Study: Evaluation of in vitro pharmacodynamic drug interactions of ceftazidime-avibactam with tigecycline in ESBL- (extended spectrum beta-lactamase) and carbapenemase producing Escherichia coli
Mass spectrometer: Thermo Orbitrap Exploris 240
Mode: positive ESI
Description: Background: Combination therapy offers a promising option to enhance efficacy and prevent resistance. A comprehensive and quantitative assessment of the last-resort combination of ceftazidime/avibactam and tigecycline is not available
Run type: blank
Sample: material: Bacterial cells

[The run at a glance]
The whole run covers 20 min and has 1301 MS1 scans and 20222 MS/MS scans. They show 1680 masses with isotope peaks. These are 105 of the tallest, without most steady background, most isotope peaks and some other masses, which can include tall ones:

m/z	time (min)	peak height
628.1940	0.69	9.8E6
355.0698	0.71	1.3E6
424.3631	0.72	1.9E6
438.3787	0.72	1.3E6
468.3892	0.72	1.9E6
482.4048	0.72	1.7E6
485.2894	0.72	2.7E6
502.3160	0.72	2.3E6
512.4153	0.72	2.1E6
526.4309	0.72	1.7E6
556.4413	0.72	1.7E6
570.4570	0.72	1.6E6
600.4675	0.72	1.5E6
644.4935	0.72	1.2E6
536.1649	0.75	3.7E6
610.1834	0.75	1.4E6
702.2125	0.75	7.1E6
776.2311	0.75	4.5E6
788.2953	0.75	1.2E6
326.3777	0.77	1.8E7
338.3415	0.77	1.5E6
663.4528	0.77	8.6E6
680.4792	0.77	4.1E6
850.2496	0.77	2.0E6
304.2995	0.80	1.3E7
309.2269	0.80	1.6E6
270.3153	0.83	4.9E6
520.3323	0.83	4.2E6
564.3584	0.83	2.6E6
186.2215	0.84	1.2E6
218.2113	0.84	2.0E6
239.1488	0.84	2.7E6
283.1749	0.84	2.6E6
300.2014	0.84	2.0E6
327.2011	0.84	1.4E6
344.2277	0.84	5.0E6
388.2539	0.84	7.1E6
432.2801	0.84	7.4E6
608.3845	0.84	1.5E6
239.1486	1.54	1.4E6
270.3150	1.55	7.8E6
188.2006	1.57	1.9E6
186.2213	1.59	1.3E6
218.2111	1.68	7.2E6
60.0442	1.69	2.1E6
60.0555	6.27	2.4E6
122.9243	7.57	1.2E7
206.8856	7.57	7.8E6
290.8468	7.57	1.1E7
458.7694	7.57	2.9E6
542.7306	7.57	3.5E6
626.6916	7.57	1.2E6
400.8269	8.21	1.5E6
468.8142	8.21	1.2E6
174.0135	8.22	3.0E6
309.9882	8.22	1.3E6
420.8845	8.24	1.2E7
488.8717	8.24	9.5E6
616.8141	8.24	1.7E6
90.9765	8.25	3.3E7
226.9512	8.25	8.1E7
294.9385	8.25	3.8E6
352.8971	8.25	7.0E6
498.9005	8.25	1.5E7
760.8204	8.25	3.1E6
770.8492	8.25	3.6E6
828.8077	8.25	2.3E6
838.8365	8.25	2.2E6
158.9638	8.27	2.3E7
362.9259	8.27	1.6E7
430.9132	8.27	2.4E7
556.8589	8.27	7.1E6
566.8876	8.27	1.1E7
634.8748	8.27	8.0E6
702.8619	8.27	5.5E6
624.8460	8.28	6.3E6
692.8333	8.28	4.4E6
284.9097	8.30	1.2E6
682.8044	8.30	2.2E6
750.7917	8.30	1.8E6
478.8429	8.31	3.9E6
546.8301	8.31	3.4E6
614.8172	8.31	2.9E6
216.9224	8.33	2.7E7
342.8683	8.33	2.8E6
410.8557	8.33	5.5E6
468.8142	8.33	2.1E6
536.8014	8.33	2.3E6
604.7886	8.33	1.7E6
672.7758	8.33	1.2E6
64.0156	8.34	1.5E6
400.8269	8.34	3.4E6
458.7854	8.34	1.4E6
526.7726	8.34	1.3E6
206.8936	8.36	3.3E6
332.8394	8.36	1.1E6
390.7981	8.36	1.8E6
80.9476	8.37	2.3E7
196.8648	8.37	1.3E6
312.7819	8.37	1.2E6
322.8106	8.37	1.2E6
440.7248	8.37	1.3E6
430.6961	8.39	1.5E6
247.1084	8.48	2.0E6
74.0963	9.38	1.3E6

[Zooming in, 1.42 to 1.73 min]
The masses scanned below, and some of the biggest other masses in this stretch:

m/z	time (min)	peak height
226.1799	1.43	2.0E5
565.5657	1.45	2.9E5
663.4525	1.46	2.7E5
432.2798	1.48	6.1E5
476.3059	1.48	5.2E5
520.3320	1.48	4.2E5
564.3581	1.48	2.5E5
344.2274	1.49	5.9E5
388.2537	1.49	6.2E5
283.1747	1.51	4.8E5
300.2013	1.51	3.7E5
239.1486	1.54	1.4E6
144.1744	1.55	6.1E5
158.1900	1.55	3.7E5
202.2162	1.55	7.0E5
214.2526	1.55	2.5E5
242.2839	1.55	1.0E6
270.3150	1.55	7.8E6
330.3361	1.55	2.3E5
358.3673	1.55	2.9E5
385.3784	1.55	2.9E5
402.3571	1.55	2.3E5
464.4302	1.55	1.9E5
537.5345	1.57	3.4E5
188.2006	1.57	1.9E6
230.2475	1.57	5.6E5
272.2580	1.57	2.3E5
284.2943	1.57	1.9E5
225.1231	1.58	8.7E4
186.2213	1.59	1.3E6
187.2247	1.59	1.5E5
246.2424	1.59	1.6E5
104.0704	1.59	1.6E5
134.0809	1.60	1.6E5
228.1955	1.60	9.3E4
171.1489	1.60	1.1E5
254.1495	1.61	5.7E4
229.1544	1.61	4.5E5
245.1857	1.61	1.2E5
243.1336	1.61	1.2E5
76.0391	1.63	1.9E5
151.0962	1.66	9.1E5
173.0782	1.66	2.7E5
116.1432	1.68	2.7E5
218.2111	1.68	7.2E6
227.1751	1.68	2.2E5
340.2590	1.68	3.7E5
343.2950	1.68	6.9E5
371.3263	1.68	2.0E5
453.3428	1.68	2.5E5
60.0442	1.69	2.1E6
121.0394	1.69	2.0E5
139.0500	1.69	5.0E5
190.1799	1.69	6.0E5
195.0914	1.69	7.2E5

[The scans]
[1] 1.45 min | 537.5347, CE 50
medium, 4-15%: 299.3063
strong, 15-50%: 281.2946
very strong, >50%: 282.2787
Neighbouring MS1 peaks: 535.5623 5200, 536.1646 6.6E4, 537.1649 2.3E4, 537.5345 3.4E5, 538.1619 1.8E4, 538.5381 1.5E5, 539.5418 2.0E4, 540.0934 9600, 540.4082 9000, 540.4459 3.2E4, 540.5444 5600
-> Tentatively N-[2-(hexadecanoylamino)ethyl]hexadecanamide, CCCCCCCCCCCCCCCC(=O)NCCNC(=O)CCCCCCCCCCCCCCC or a related isomer (C34H68N2O2, [M+H]+). Class: Fatty Acyls.
Peak formulas, by exact mass: 281.2946 C18H37N2+; 282.2787 C18H36NO+; 299.3063 C18H39N2O+
Possible structures for C34H68N2O2 [M+H]+ (probability): N-[2-(hexadecanoylamino)ethyl]hexadecanamide, CCCCCCCCCCCCCCCC(=O)NCCNC(=O)CCCCCCCCCCCCCCC 42%; 2-hexyl-N-[2-(2-hexyldecanoylamino)ethyl]decanamide, CCCCCCCCC(CCCCCC)C(=O)NCCNC(=O)C(CCCCCC)CCCCCCCC 4%; something else 54%

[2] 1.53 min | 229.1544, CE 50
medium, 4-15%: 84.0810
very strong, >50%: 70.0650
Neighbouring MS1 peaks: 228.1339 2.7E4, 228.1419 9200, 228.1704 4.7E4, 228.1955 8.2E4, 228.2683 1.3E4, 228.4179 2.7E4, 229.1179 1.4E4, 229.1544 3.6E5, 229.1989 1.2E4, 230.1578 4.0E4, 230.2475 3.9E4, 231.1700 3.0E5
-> The ion is C11H21N2O3+.
Peak formulas, by exact mass: 70.0650 C4H8N+; 84.0810 C5H10N+

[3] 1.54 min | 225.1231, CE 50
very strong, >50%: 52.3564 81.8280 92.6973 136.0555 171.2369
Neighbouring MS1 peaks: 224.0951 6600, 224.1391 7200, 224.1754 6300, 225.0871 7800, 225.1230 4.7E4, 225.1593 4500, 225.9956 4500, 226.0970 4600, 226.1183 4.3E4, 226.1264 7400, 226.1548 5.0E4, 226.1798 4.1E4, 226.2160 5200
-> The ion is C11H17N2O3+. A better scan would help confirm this. Much of the strong signal is not assigned to this ion.

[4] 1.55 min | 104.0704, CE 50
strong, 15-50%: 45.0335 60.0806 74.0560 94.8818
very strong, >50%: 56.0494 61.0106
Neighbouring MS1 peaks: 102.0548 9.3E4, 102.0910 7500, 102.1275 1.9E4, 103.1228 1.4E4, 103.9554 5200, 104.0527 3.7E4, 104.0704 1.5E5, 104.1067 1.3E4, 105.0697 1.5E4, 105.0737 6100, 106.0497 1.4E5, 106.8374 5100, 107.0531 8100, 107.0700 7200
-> Ion C4H10NO2+, likely [M+H]+ of C4H9NO2; structure open.
Peak formulas, by exact mass: 45.0335 C2H5O+ loss of C2H5NO; 56.0494 C3H6N+ loss of CH4O2; 60.0806 C3H10N+ loss of CO2

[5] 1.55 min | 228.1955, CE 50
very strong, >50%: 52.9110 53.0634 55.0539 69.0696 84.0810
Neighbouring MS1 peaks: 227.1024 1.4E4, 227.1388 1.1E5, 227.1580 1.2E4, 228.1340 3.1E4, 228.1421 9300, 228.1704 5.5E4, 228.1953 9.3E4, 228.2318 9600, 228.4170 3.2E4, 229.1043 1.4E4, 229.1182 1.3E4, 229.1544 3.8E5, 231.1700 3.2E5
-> Ion C13H26NO2+, likely [M+H]+ of C13H25NO2; structure open. The spectrum may be mixed.
Peak formulas, by exact mass: 55.0539 C4H7+; 69.0696 C5H9+; 84.0810 C5H10N+

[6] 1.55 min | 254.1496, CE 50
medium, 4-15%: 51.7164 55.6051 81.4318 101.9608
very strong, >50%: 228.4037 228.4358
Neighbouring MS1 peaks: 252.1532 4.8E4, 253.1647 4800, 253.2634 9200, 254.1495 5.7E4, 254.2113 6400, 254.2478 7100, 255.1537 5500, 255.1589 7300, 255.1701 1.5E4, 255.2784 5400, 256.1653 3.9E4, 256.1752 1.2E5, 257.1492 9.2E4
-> The ion is C12H20N3O3+. A better scan would help confirm this. Much of the strong signal is not assigned to this ion.

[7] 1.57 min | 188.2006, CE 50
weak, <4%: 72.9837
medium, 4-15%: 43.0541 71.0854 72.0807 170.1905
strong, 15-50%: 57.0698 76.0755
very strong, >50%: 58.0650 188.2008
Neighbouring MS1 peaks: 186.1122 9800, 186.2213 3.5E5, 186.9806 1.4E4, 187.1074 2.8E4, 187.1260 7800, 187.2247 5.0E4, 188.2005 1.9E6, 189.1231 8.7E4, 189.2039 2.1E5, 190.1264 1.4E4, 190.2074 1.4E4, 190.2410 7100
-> Ion C11H26NO+, likely [M+H]+ of C11H25NO; structure open. Class: Organonitrogen compounds.
Peak formulas, by exact mass: 43.0541 C3H7+; 57.0698 C4H9+; 58.0650 C3H8N+; 71.0854 C5H11+; 72.0807 C4H10N+; 76.0755 C3H10NO+; 170.1905 C11H24N+ loss of H2O; 188.2008 C11H26NO+ (precursor)

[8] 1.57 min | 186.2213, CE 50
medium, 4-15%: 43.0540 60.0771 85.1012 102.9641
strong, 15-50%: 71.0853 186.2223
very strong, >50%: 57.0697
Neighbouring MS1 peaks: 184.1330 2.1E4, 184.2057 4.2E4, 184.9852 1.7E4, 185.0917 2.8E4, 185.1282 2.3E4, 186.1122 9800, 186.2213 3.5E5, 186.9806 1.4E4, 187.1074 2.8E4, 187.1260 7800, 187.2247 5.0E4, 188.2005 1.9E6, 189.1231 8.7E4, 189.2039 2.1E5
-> The ion is C12H28N+. Class: Organonitrogen compounds.
Peak formulas, by exact mass: 43.0540 C3H7+; 57.0697 C4H9+; 71.0853 C5H11+; 85.1012 C6H13+; 186.2223 C12H28N+ (precursor)

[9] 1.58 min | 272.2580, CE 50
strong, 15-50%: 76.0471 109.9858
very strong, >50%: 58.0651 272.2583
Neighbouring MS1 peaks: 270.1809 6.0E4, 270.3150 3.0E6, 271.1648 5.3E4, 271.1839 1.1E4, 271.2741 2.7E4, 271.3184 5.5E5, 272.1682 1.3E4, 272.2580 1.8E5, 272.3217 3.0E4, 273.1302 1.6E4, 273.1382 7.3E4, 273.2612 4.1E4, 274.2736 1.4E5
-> The ion is C16H34NO2+.
Peak formulas, by exact mass: 58.0651 C3H8N+; 272.2583 C16H34NO2+ (precursor)
Possible structures for C16H33NO2 [M+H]+ (probability): 2-(Dodecyldimethylammonio)acetate, CCCCCCCCCCCC[N+](C)(C)CC(=O)[O-] 25%; something else 75%

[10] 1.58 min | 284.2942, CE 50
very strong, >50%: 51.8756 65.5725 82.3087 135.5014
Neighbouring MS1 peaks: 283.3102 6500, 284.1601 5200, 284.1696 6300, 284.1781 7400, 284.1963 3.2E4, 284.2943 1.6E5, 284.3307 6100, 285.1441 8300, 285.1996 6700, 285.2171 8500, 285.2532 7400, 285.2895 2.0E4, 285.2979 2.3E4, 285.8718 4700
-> The ion is C18H38NO+. May be an in-source fragment. Much of the strong signal is not assigned to this ion.

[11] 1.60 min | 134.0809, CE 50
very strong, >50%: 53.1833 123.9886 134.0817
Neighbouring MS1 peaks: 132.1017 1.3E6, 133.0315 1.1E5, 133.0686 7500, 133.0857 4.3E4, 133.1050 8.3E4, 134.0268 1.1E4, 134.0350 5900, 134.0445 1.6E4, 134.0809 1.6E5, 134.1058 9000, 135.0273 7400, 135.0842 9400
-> Tentative composition C5H12NO3+. This ion alone may not settle the call. Much of the strong signal is not assigned to this ion.

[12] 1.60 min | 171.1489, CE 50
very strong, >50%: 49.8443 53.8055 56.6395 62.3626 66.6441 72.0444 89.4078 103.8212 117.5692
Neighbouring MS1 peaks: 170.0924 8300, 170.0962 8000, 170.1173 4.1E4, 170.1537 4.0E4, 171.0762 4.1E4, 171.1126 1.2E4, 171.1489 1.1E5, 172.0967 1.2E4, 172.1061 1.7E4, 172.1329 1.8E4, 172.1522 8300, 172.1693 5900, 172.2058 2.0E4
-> The ion is C9H19N2O+. A better scan would help confirm this. Much of the strong signal is not assigned to this ion.

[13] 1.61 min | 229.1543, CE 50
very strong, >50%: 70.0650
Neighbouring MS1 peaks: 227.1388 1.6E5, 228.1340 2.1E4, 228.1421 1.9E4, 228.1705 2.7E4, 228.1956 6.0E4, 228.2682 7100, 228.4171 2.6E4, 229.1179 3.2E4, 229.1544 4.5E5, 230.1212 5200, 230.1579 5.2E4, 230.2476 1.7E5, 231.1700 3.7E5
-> The ion is C11H21N2O3+. Class: Carboxylic acids and derivatives. A better scan would help confirm this.
Peak formulas, by exact mass: 70.0650 C4H8N+

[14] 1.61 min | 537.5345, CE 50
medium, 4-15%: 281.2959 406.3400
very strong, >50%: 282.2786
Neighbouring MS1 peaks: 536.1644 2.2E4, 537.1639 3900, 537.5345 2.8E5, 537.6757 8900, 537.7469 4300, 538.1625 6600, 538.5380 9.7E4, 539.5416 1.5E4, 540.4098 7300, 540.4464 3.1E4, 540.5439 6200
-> The ion is C34H69N2O2+.
Peak formulas, by exact mass: 281.2959 C18H37N2+; 282.2786 C18H36NO+
Possible structures for C34H68N2O2 [M+H]+ (probability): N-[2-(hexadecanoylamino)ethyl]hexadecanamide, CCCCCCCCCCCCCCCC(=O)NCCNC(=O)CCCCCCCCCCCCCCC 43%; 2-hexyl-N-[2-(2-hexyldecanoylamino)ethyl]decanamide, CCCCCCCCC(CCCCCC)C(=O)NCCNC(=O)C(CCCCCC)CCCCCCCC 6%; something else 51%

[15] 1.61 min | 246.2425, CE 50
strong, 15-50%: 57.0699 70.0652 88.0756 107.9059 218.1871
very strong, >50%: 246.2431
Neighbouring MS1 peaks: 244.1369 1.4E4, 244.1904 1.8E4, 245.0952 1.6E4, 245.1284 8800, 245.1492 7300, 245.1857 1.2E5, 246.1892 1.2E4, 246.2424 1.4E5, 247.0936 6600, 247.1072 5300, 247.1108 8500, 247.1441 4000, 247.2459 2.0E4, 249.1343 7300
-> The ion is C14H32NO2+.
Peak formulas, by exact mass: 57.0699 C4H9+; 70.0652 C4H8N+; 88.0756 C4H10NO+; 246.2431 C14H32NO2+ (precursor)

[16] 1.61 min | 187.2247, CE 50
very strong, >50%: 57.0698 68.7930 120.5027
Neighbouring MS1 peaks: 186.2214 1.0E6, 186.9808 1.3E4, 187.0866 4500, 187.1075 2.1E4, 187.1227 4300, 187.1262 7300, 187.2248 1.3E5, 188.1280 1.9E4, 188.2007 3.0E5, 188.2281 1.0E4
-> The ion is C12H28N+. What was isolated is the M+1 isotope of that ion.

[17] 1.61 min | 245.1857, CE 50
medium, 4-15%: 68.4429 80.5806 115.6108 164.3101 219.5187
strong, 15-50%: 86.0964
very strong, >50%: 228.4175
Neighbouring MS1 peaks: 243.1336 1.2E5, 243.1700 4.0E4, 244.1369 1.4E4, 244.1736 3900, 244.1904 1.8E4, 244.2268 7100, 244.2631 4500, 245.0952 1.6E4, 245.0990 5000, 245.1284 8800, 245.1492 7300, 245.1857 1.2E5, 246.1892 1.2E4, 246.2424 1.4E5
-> The ion is C12H25N2O3+. A better scan would help confirm this. Much of the strong signal is not assigned to this ion.

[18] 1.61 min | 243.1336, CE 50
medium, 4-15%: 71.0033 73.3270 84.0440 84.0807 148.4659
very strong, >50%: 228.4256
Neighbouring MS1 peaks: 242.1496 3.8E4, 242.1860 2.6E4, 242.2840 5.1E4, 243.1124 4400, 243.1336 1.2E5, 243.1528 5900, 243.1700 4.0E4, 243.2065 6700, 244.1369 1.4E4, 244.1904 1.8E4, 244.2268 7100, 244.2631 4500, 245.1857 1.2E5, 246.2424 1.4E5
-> Tentative composition C11H19N2O4+. Much of the strong signal is not assigned to this ion.

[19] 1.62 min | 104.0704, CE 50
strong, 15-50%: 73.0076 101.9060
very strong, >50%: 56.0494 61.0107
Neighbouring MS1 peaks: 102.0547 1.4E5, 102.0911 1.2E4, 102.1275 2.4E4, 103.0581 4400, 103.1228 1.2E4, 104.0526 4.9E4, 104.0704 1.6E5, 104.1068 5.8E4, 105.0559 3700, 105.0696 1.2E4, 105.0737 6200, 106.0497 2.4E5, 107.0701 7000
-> The ion is C4H10NO2+.

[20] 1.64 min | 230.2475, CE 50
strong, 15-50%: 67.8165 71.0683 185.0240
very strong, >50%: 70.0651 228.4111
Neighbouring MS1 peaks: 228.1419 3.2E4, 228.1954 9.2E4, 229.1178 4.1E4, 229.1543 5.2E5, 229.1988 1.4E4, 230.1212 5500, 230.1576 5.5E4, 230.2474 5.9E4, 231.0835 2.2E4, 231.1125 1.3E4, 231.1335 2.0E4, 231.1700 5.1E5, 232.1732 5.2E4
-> Tentative composition C14H32NO+. Much of the strong signal is not assigned to this ion. The spectrum may be mixed.

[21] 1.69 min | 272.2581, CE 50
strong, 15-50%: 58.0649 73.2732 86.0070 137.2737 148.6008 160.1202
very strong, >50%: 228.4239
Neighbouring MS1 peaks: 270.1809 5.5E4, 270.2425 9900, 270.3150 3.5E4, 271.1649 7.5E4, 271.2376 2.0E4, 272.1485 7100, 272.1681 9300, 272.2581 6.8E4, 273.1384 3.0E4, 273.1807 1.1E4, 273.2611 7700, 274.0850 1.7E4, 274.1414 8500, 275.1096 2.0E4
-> Tentative composition C16H34NO2+. Much of the strong signal is not assigned to this ion.

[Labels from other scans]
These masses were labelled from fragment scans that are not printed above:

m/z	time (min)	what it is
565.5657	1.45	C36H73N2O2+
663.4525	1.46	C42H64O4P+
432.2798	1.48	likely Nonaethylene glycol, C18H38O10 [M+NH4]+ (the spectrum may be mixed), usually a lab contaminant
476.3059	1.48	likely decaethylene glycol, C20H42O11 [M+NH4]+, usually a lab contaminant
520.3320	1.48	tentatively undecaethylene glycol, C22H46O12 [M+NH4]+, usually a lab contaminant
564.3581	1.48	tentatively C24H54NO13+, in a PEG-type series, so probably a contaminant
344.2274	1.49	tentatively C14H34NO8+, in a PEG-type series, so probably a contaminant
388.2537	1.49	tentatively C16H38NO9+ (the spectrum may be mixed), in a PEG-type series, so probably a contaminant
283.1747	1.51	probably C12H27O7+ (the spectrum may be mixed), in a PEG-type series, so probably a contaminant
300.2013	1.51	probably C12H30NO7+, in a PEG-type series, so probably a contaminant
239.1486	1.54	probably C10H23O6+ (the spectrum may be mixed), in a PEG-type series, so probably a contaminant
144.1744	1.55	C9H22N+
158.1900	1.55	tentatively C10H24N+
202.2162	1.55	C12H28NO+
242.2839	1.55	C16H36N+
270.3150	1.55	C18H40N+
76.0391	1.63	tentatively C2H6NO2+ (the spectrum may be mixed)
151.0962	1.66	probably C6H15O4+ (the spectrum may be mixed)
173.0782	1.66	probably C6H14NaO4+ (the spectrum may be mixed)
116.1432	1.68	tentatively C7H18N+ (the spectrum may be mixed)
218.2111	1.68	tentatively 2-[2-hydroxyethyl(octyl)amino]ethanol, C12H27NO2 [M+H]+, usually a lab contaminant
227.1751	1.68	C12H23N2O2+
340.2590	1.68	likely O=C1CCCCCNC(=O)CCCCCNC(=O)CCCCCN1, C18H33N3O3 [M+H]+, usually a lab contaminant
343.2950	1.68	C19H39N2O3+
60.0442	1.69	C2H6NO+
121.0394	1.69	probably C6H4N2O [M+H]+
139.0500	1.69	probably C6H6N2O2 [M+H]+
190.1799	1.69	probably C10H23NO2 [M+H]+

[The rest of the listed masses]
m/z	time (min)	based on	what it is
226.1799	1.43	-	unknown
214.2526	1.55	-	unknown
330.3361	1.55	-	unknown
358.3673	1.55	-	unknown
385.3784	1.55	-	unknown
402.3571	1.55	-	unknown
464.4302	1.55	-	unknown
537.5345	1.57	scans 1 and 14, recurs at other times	tentatively N-[2-(hexadecanoylamino)ethyl]hexadecanamide or an isomer, C34H68N2O2 [M+H]+, usually a lab contaminant (perhaps background, or a peak's tail)
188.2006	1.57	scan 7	probably C11H25NO [M+H]+
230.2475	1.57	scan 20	tentatively C14H32NO+ (the spectrum may be mixed)
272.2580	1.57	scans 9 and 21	C16H34NO2+
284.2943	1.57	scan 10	probably C18H38NO+ (the spectrum may be mixed)
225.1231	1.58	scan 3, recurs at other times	probably C11H17N2O3+ (the spectrum may be mixed) (perhaps background, or a peak's tail)
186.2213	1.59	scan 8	C12H28N+
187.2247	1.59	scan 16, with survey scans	probably an isotope peak of 186.2213
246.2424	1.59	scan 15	C14H32NO2+
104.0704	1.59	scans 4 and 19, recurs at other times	probably C4H9NO2 [M+H]+ (perhaps background, or a peak's tail)
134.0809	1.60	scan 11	tentatively C5H12NO3+ (the spectrum may be mixed)
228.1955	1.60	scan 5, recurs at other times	probably C13H25NO2 [M+H]+ (the spectrum may be mixed) (perhaps background, or a peak's tail)
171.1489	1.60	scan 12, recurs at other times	probably C9H19N2O+ (the spectrum may be mixed) (perhaps background, or a peak's tail)
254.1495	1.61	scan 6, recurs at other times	probably C12H20N3O3+ (the spectrum may be mixed) (perhaps background, or a peak's tail)
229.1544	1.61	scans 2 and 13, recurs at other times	C11H21N2O3+ (perhaps background, or a peak's tail)
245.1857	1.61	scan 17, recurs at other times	probably C12H25N2O3+ (the spectrum may be mixed) (perhaps background, or a peak's tail)
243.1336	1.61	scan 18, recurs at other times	tentatively C11H19N2O4+ (the spectrum may be mixed) (perhaps background, or a peak's tail)
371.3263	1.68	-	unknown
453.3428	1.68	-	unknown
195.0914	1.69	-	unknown